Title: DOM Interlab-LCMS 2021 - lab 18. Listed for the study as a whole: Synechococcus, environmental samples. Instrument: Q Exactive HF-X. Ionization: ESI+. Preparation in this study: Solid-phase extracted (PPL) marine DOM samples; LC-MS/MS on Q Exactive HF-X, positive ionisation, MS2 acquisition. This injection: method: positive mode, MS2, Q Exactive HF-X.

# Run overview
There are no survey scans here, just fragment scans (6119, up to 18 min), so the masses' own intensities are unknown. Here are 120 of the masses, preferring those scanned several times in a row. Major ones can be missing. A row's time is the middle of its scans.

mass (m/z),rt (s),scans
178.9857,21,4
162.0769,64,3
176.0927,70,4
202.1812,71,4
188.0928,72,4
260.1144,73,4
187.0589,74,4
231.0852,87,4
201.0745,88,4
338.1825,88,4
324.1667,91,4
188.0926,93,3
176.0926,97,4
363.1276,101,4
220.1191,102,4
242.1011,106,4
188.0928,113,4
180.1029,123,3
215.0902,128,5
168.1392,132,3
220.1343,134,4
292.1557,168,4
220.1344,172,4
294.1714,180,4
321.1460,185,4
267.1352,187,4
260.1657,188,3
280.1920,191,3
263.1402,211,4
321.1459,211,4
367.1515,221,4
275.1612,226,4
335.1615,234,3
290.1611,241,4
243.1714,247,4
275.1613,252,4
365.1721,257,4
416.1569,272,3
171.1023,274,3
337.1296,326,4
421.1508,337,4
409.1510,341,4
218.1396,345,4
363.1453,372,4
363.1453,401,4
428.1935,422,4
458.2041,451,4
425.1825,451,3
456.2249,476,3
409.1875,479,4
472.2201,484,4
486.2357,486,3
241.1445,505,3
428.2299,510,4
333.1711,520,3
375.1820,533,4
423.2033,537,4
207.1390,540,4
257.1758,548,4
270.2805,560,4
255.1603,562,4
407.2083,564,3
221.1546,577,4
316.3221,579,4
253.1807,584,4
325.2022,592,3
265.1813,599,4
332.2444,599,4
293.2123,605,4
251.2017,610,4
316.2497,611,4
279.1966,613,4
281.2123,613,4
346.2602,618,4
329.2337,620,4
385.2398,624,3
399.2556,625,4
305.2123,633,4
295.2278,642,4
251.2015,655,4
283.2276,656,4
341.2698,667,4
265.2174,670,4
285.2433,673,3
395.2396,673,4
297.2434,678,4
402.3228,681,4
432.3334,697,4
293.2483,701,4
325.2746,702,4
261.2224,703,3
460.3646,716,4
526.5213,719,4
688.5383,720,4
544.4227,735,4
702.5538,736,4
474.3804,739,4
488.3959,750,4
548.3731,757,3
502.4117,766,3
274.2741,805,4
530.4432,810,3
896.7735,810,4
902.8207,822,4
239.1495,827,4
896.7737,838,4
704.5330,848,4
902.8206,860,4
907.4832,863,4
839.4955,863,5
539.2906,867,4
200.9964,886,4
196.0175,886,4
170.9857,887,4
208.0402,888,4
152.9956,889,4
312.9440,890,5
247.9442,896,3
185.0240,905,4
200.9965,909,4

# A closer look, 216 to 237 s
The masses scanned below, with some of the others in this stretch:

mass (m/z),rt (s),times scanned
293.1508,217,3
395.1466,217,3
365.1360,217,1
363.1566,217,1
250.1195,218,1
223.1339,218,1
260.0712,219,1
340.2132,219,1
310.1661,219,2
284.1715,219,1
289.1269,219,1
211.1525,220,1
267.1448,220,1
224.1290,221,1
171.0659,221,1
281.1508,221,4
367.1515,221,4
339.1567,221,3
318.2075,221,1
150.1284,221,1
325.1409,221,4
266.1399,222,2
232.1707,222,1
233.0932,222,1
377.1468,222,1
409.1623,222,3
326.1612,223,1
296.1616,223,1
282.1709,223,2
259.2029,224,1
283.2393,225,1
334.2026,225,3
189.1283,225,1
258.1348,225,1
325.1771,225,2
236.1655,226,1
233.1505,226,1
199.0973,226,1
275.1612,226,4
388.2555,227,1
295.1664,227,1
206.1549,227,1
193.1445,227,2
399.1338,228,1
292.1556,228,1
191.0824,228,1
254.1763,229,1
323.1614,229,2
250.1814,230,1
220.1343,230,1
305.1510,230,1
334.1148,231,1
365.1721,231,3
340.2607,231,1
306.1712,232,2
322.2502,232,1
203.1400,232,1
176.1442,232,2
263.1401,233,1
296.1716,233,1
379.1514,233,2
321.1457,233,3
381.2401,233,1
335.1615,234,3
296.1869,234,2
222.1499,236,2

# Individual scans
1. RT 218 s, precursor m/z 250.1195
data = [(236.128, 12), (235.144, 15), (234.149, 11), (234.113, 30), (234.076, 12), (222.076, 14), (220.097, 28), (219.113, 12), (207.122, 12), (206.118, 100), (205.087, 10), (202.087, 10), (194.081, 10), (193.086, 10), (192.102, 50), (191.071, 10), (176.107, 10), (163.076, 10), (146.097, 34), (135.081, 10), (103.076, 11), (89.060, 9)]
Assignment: Ion formula probably C12H16N3O3+.

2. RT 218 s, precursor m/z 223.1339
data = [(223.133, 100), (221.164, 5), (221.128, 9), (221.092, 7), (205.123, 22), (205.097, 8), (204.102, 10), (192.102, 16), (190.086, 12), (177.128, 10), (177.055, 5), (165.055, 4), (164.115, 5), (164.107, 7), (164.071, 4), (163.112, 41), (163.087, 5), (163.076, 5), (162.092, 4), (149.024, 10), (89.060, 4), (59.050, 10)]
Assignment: Ion formula C13H19O3+; adduct and structure open.

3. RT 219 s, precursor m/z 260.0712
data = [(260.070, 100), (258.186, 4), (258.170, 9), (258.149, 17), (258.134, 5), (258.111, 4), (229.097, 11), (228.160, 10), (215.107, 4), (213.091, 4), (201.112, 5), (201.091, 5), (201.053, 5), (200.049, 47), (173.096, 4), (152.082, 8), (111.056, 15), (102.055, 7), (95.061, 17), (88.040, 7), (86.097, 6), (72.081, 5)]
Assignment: Ion C9H14N3O4S+, likely [M+H]+ of C9H13N3O4S; structure open.
Fragment ions:
72.081: C4H10N+
86.097: C5H12N+
88.040: C3H6NO2+
95.061: C5H7N2+
102.055: C4H8NO2+
111.056: C5H7N2O+
152.082: C7H10N3O+
200.049: C7H10N3O2S+ (C2H4O2 lost)
260.070: precursor

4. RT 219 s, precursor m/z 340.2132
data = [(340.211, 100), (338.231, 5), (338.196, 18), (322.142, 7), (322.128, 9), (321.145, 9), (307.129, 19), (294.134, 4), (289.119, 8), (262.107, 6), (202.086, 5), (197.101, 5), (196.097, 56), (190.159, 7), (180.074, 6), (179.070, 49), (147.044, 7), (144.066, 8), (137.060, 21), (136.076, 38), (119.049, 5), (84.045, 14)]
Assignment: Ion formula probably C18H30NO5+.
Fragment ions:
84.045: C4H6NO+
119.049: C8H7O+
136.076: C8H10NO+
137.060: C8H9O2+
144.066: C6H10NO3+
147.044: C9H7O2+
179.070: C10H11O3+
190.159: C13H20N+
196.097: C10H14NO3+
340.211: precursor

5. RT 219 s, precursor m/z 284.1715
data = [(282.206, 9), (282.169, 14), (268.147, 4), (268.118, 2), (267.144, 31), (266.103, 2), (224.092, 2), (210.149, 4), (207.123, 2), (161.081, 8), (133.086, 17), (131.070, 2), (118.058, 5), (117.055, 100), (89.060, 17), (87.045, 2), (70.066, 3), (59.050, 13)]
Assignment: [M+NH4]+ of C11H22O7; best candidate, uncertain: COC(=O)COCCOCCOCCOCCO.
Fragment ions:
59.050: C3H7O+
89.060: C4H9O2+
117.055: C5H9O3+
133.086: C6H13O3+
267.144: C11H23O7+ (NH3 lost)
Possible structures for C11H22O7 [M+NH4]+ (probability):
COC(=O)COCCOCCOCCOCCO: 66%
not listed: 34%

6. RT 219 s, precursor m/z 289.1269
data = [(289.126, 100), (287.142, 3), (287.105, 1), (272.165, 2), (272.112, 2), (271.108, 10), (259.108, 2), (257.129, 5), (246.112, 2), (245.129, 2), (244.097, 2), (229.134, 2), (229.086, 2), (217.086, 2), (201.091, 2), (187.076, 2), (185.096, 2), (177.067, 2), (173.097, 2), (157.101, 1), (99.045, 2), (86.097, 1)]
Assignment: Elutes with scan 5, and the two masses fit one molecule, C11H22O7, as [M+NH4]+ there and [M+Na]+ here. Without that clue: Small ions: 157.101 C12H13+, 99.045 C5H7O2+, 86.097 C5H12N+.

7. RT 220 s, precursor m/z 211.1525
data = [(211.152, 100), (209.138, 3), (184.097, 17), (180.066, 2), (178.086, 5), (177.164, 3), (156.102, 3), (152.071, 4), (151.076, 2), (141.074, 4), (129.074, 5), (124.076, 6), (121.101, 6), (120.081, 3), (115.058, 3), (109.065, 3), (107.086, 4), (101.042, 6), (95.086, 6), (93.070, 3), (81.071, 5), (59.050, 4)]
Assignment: Mass differences fit H2S to 177.164. Small ions: 121.101 C9H13+, 107.086 C8H11+, 95.086 C7H11+, 93.070 C7H9+, 81.071 C6H9+.

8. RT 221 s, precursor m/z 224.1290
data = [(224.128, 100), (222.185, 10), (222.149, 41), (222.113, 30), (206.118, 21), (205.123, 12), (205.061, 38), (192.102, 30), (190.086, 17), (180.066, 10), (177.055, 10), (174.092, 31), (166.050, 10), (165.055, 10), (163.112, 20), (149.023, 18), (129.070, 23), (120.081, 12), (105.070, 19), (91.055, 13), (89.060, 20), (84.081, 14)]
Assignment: Ion formula probably C12H18NO3+.
Fragment ions:
84.081: C5H10N+
91.055: C7H7+
105.070: C8H9+
120.081: C8H10N+
129.070: C10H9+
163.112: C11H15O+ (CH3NO2 lost)
165.055: C9H9O3+ (C3H9N lost)
166.050: C8H8NO3+ (C4H10 lost)
174.092: C11H12NO+
180.066: C9H10NO3+ (C3H8 lost)
190.086: C11H12NO2+
192.102: C11H14NO2+ (CH4O lost)
206.118: C12H16NO2+ (H2O lost)
224.128: precursor

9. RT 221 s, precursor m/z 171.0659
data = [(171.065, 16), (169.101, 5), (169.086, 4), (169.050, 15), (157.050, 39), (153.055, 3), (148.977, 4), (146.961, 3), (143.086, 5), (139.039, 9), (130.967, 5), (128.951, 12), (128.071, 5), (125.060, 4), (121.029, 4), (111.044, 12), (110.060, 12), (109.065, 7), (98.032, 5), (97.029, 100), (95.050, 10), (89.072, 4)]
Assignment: Ion formula C8H11O4+; adduct and structure open.
Fragment ions:
95.050: C6H7O+ (C2H4O3 lost)
97.029: C5H5O2+ (C3H6O2 lost)
109.065: C7H9O+ (CH2O3 lost)
111.044: C6H7O2+ (C2H4O2 lost)
139.039: C7H7O3+ (CH4O lost)
157.050: C7H9O4+ (CH2 lost)
171.065: precursor

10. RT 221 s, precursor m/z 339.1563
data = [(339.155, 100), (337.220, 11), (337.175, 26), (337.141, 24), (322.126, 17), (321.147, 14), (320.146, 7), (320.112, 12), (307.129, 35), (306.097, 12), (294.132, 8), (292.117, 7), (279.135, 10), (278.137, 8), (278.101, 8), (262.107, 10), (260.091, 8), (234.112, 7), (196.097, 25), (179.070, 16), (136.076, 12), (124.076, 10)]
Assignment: Ion C16H23N2O6+, likely [M+NH4]+ of C16H19NO6; structure open.
Fragment ions:
124.076: C7H10NO+
136.076: C8H10NO+
179.070: C10H11O3+
196.097: C10H14NO3+
234.112: C13H16NO3+
260.091: C14H14NO4+
262.107: C14H16NO4+ (C2H7NO2 lost)
278.101: C14H16NO5+ (C2H7NO lost)
279.135: C14H19N2O4+ (C2H4O2 lost)
292.117: C15H18NO5+ (CH5NO lost)
307.129: C15H19N2O5+ (CH4O lost)
339.155: precursor

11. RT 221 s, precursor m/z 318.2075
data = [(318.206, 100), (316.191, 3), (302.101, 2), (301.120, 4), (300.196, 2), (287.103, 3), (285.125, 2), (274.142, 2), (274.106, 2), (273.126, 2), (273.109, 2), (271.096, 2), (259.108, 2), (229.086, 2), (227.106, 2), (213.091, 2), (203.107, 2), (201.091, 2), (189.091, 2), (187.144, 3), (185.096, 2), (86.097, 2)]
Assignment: Ion formula probably C19H28NO3+.

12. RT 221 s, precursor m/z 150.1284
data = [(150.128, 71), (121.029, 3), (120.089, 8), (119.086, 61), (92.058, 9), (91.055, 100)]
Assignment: Ion formula C10H16N+; adduct and structure open. Class: Benzene and substituted derivatives.
Fragment ions:
91.055: C7H7+ (C3H9N lost)
119.086: C9H11+ (CH5N lost)
150.128: precursor

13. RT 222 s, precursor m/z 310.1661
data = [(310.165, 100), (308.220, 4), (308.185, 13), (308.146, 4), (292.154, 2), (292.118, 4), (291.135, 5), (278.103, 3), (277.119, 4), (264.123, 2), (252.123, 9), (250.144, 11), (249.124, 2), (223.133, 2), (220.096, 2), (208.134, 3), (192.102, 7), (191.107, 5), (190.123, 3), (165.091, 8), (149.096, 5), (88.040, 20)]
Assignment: Mass differences fit C2H6O to 264.123, C2H4O2 to 250.144. Small ions: 88.040 C3H6NO2+.

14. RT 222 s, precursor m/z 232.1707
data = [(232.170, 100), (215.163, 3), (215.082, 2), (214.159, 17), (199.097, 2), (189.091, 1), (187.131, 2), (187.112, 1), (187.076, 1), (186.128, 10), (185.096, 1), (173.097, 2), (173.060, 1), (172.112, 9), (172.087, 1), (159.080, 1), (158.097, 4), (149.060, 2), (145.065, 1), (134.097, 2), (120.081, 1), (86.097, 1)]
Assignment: Ion C15H22NO+, likely [M+H]+ of C15H21NO; structure open.
Fragment ions:
86.097: C5H12N+
120.081: C8H10N+
134.097: C9H12N+ (C6H10O lost)
145.065: C10H9O+ (C5H13N lost)
158.097: C11H12N+ (C4H10O lost)
159.080: C11H11O+ (C4H11N lost)
172.112: C12H14N+ (C3H8O lost)
173.097: C12H13O+ (C3H9N lost)
186.128: C13H16N+ (C2H6O lost)
187.112: C13H15O+ (C2H7N lost)
214.159: C15H20N+ (H2O lost)
232.170: precursor

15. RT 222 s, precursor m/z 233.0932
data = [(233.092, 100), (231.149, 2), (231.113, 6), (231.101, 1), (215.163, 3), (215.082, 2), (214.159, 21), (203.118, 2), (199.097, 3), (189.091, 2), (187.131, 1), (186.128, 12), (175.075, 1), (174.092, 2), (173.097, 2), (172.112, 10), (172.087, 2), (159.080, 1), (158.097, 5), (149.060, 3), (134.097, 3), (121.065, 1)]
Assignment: Ion formula probably C12H13N2O3+. The call may need more than this one scan.

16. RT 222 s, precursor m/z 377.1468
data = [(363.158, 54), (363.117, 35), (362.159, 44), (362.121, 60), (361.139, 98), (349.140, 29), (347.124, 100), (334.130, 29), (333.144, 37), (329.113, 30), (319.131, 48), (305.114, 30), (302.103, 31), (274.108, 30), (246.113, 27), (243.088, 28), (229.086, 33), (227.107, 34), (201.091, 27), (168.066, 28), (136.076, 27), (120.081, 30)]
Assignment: Ion formula probably C17H21N4O6+. The call may need more than this one scan.
Fragment ions:
120.081: C8H10N+
136.076: C8H10NO+
168.066: C8H10NO3+
201.091: C13H13O2+
227.107: C15H15O2+
229.086: C14H13O3+
246.113: C14H16NO3+
274.108: C15H16NO4+
302.103: C16H16NO5+ (CH5N3O lost)
305.114: C15H17N2O5+ (C2H4N2O lost)
319.131: C16H19N2O5+ (CH2N2O lost)
362.121: C16H18N4O6+•
Possible structures for C17H20N4O6 [M+H]+ (probability):
Riboflavin, Cc1cc2nc3c(=O)[nH]c(=O)nc-3n(CC(O)C(O)C(O)CO)c2cc1C: 38%
Cc1cc2nc3[nH]c(=O)n(CC(O)C(O)C(O)CO)c(=O)c3nc2cc1C: 5%
Cc1cccc2c1nc1c(=O)n(C)c(=O)nc-1n2CC(O)C(O)C(O)CO: 3%
Cc1cc2nc(-c3nnco3)c(=O)n(CC(O)C(O)C(O)CO)c2cc1C: 3%
not listed: 51%

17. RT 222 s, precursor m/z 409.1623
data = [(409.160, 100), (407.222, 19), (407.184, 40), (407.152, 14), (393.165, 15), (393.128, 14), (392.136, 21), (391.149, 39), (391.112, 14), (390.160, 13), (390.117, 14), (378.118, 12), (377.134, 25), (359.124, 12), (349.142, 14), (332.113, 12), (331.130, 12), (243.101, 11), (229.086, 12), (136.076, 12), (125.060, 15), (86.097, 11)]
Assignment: Mass differences fit NH3 to 392.136, CH5N to 378.118, CH4O to 377.134, C2H4O2 to 349.142. Small ions: 86.097 C5H12N+.

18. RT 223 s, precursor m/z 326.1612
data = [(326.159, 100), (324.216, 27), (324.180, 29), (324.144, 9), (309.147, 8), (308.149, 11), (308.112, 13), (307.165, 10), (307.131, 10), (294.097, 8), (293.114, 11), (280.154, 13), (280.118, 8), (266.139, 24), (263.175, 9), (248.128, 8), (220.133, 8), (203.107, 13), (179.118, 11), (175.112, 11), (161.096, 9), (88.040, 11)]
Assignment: Ion C16H24NO6+, likely [M+H]+ of C16H23NO6; structure open.
Fragment ions:
88.040: C3H6NO2+
161.096: C11H13O+
175.112: C12H15O+
203.107: C13H15O2+
220.133: C13H18NO2+
248.128: C14H18NO3+ (C2H6O3 lost)
266.139: C14H20NO4+ (C2H4O2 lost)
280.118: C14H18NO5+ (C2H6O lost)
280.154: C15H22NO4+ (CH2O2 lost)
308.149: C16H22NO5+ (H2O lost)
326.159: precursor

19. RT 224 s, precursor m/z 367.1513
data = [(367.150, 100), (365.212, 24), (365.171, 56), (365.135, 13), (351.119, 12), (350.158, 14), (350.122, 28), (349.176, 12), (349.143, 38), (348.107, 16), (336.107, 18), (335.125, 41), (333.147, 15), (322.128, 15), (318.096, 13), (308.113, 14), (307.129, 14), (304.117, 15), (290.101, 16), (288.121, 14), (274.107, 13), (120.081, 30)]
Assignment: Mass differences fit CH4O to 335.125, CH3NO to 322.128, C2H4O2 to 307.129. Small ions: 120.081 C8H10N+.

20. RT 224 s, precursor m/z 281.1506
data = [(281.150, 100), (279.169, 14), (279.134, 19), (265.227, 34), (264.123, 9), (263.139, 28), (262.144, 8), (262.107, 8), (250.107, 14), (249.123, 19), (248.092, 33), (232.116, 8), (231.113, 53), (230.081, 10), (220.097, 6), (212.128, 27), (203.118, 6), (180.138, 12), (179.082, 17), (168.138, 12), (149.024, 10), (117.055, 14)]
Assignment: Ion formula probably C14H21N2O4+. Another ion of the same compound would help confirm this.
Fragment ions:
117.055: C5H9O3+
149.024: C8H5O3+
168.138: C10H18NO+
179.082: C9H11N2O2+
180.138: C11H18NO+
203.118: C12H15N2O+ (C2H6O3 lost)
212.128: C11H18NO3+ (C3H3NO lost)
220.097: C12H14NO3+ (C2H7NO lost)
231.113: C13H15N2O2+
249.123: C13H17N2O3+ (CH4O lost)
250.107: C13H16NO4+ (CH5N lost)
263.139: C14H19N2O3+ (H2O lost)
264.123: C14H18NO4+ (NH3 lost)
281.150: precursor

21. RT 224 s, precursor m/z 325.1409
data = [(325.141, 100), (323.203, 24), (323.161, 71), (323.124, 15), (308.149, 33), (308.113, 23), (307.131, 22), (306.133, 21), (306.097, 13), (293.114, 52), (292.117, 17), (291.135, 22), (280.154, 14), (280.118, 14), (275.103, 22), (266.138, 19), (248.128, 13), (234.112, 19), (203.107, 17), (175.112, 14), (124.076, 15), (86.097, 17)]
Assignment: Ion formula probably C15H21N2O6+.
Fragment ions:
86.097: C5H12N+
124.076: C7H10NO+
175.112: C12H15O+
203.107: C13H15O2+
234.112: C13H16NO3+ (C2H5NO3 lost)
248.128: C14H18NO3+ (CH3NO3 lost)
266.138: C14H20NO4+ (CHNO2 lost)
275.103: C14H15N2O4+
280.118: C14H18NO5+ (CH3NO lost)
293.114: C14H17N2O5+ (CH4O lost)
307.131: C15H19N2O5+ (H2O lost)
308.113: C15H18NO6+ (NH3 lost)
325.141: precursor

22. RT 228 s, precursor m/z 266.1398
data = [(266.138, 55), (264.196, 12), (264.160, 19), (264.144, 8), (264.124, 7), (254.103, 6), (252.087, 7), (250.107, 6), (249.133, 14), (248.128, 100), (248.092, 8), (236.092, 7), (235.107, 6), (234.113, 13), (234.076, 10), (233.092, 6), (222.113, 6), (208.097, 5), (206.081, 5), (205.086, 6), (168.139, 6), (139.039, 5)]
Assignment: Ion formula C14H20NO4+; adduct and structure open.
Fragment ions:
139.039: C7H7O3+
168.139: C10H18NO+ (C4H2O3 lost)
205.086: C12H13O3+ (C2H7NO lost)
206.081: C11H12NO3+ (C3H8O lost)
208.097: C11H14NO3+ (C3H6O lost)
222.113: C12H16NO3+ (C2H4O lost)
234.113: C13H16NO3+ (CH4O lost)
236.092: C12H14NO4+ (C2H6 lost)
248.128: C14H18NO3+ (H2O lost)
250.107: C13H16NO4+ (CH4 lost)
266.138: precursor

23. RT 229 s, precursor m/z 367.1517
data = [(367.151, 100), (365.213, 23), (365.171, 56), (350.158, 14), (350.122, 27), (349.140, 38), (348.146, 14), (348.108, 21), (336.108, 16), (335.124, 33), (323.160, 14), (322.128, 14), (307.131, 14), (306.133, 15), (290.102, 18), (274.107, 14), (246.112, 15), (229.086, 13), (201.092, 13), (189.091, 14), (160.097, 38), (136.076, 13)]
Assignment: Mass differences fit H2O to 349.140, CH5N to 336.108, CH4O to 335.124, CH3NO to 322.128.

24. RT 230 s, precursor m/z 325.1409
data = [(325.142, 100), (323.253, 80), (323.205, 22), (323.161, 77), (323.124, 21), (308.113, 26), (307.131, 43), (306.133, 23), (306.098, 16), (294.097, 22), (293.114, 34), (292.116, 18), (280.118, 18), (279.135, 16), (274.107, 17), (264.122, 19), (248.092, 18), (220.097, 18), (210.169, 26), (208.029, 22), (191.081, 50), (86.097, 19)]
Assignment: Ion formula probably C15H21N2O6+. This scan alone may not settle the call.
Fragment ions:
86.097: C5H12N+
191.081: C10H11N2O2+
220.097: C12H14NO3+
248.092: C13H14NO4+ (C2H7NO2 lost)
264.122: C14H18NO4+ (CH3NO2 lost)
279.135: C14H19N2O4+ (CH2O2 lost)
280.118: C14H18NO5+ (CH3NO lost)
293.114: C14H17N2O5+ (CH4O lost)
294.097: C14H16NO6+ (CH5N lost)
307.131: C15H19N2O5+ (H2O lost)
308.113: C15H18NO6+ (NH3 lost)
325.142: precursor
Possible structures for C15H17NO6 [M+NH4]+ (probability):
COC(=O)C1C(=O)C(C(=O)c2cc(C)no2)C(=O)CC1(C)C: 11%
CCC1(O)C(=O)OCc2c1cc1n(c2=O)CCC12OCCO2: 6%
COC(=O)C1=C(O)C(C(=O)c2cc(C)no2)C(=O)CC1(C)C: 4%
not listed: 79%

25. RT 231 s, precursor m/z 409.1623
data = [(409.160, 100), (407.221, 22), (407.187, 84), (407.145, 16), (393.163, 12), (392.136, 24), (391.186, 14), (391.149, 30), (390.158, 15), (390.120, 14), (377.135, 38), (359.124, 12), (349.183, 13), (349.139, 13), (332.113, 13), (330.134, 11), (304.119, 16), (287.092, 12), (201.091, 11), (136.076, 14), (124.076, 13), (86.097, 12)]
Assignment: Mass differences fit NH3 to 392.136, CH4O to 377.135, C2H4O2 to 349.139. Small ions: 86.097 C5H12N+.

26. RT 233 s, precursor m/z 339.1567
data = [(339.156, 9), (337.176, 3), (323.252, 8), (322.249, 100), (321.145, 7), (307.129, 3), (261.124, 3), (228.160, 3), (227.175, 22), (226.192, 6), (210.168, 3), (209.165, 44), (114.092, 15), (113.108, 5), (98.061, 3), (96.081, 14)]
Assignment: Ion formula probably C16H23N2O6+. This scan alone may not settle the call.

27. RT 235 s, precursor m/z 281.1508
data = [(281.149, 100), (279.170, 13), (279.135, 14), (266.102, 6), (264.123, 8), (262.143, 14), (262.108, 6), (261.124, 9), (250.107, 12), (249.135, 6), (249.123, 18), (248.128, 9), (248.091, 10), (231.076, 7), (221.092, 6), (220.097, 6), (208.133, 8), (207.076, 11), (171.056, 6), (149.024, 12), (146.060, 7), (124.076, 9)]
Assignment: Ion formula C14H21N2O4+; adduct and structure open.
Fragment ions:
124.076: C7H10NO+
146.060: C9H8NO+
149.024: C8H5O3+
207.076: C10H11N2O3+ (C4H10O lost)
208.133: C12H18NO2+ (C2H3NO2 lost)
220.097: C12H14NO3+ (C2H7NO lost)
221.092: C11H13N2O3+ (C3H8O lost)
249.123: C13H17N2O3+ (CH4O lost)
250.107: C13H16NO4+ (CH5N lost)
264.123: C14H18NO4+ (NH3 lost)
281.149: precursor

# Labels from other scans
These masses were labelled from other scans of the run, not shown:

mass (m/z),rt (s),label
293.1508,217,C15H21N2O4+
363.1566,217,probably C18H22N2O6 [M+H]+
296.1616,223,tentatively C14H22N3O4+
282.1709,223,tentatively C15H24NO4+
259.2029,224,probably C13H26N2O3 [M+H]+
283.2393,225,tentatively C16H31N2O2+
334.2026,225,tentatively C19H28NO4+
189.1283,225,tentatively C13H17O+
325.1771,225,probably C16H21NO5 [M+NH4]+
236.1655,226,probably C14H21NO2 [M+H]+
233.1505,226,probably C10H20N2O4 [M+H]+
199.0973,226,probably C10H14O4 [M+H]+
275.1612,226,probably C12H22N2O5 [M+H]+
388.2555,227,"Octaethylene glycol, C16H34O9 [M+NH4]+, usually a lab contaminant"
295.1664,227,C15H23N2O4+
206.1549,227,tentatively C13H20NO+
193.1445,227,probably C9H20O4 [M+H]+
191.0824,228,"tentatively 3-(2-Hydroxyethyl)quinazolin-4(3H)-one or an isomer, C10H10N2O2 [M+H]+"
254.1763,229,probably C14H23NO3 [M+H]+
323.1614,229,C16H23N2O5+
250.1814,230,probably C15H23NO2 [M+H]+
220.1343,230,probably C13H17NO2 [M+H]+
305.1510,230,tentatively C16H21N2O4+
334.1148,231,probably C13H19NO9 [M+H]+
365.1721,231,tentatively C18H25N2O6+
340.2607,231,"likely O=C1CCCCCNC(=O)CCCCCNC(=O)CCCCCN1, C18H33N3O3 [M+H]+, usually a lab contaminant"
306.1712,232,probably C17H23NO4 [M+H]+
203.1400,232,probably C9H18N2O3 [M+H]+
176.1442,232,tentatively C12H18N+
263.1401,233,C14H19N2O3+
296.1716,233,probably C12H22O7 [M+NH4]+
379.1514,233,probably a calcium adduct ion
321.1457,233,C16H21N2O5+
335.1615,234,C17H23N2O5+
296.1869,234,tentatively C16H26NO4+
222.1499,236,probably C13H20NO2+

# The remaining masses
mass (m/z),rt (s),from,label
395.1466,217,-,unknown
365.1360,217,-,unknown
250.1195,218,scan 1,tentatively C12H16N3O3+
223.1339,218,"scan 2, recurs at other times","probably C13H19O3+ (perhaps background, or a peak's tail)"
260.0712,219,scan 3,probably C9H13N3O4S [M+H]+
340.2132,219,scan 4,tentatively C18H30NO5+
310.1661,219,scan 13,unknown
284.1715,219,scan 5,"tentatively COC(=O)COCCOCCOCCOCCO, C11H22O7 [M+NH4]+, usually a lab contaminant"
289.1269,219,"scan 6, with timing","probably [M+Na]+ of the molecule that gives 284.1715 (tentatively COC(=O)COCCOCCOCCOCCO), usually a lab contaminant"
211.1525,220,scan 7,unknown
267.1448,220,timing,"probably [M+H]+ of the molecule that gives 284.1715 (tentatively COC(=O)COCCOCCOCCOCCO), usually a lab contaminant"
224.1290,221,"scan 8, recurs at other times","tentatively C12H18NO3+ (perhaps background, or a peak's tail)"
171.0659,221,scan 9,C8H11O4+
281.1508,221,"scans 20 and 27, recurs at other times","tentatively C14H21N2O4+ (perhaps background, or a peak's tail)"
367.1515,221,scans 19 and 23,unknown
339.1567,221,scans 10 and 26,probably C16H19NO6 [M+NH4]+
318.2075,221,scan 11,tentatively C19H28NO3+
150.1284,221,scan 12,C10H16N+
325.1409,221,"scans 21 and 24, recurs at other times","tentatively C15H21N2O6+ (perhaps background, or a peak's tail)"
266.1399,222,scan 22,C14H20NO4+
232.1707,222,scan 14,probably C15H21NO [M+H]+
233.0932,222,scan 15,tentatively C12H13N2O3+
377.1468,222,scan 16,tentatively C17H21N4O6+
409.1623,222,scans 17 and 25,unknown
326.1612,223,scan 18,probably C16H23NO6 [M+H]+
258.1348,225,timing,probably [M+H-NH3]+ of the molecule that gives 275.1612 (C12H22N2O5)
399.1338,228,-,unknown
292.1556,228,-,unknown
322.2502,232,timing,"probably [M+H-H2O]+ of the molecule that gives 340.2607 (likely O=C1CCCCCNC(=O)CCCCCNC(=O)CCCCCN1), usually a lab contaminant"
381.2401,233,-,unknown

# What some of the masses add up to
- At 219 s, 3 masses probably come from one molecule, tentatively COC(=O)COCCOCCOCCOCCO (C11H22O7), usually a lab contaminant: 284.1715 [M+NH4]+, 267.1448 [M+H]+ and 289.1269 [M+Na]+.
- At 226 s, 2 masses probably come from one molecule, C12H22N2O5: 275.1612 [M+H]+ and 258.1348 [M+H-NH3]+.
- At 231 s, 2 masses probably come from one molecule, likely O=C1CCCCCNC(=O)CCCCCNC(=O)CCCCCN1 (C18H33N3O3), usually a lab contaminant: 340.2607 [M+H]+ and 322.2502 [M+H-H2O]+.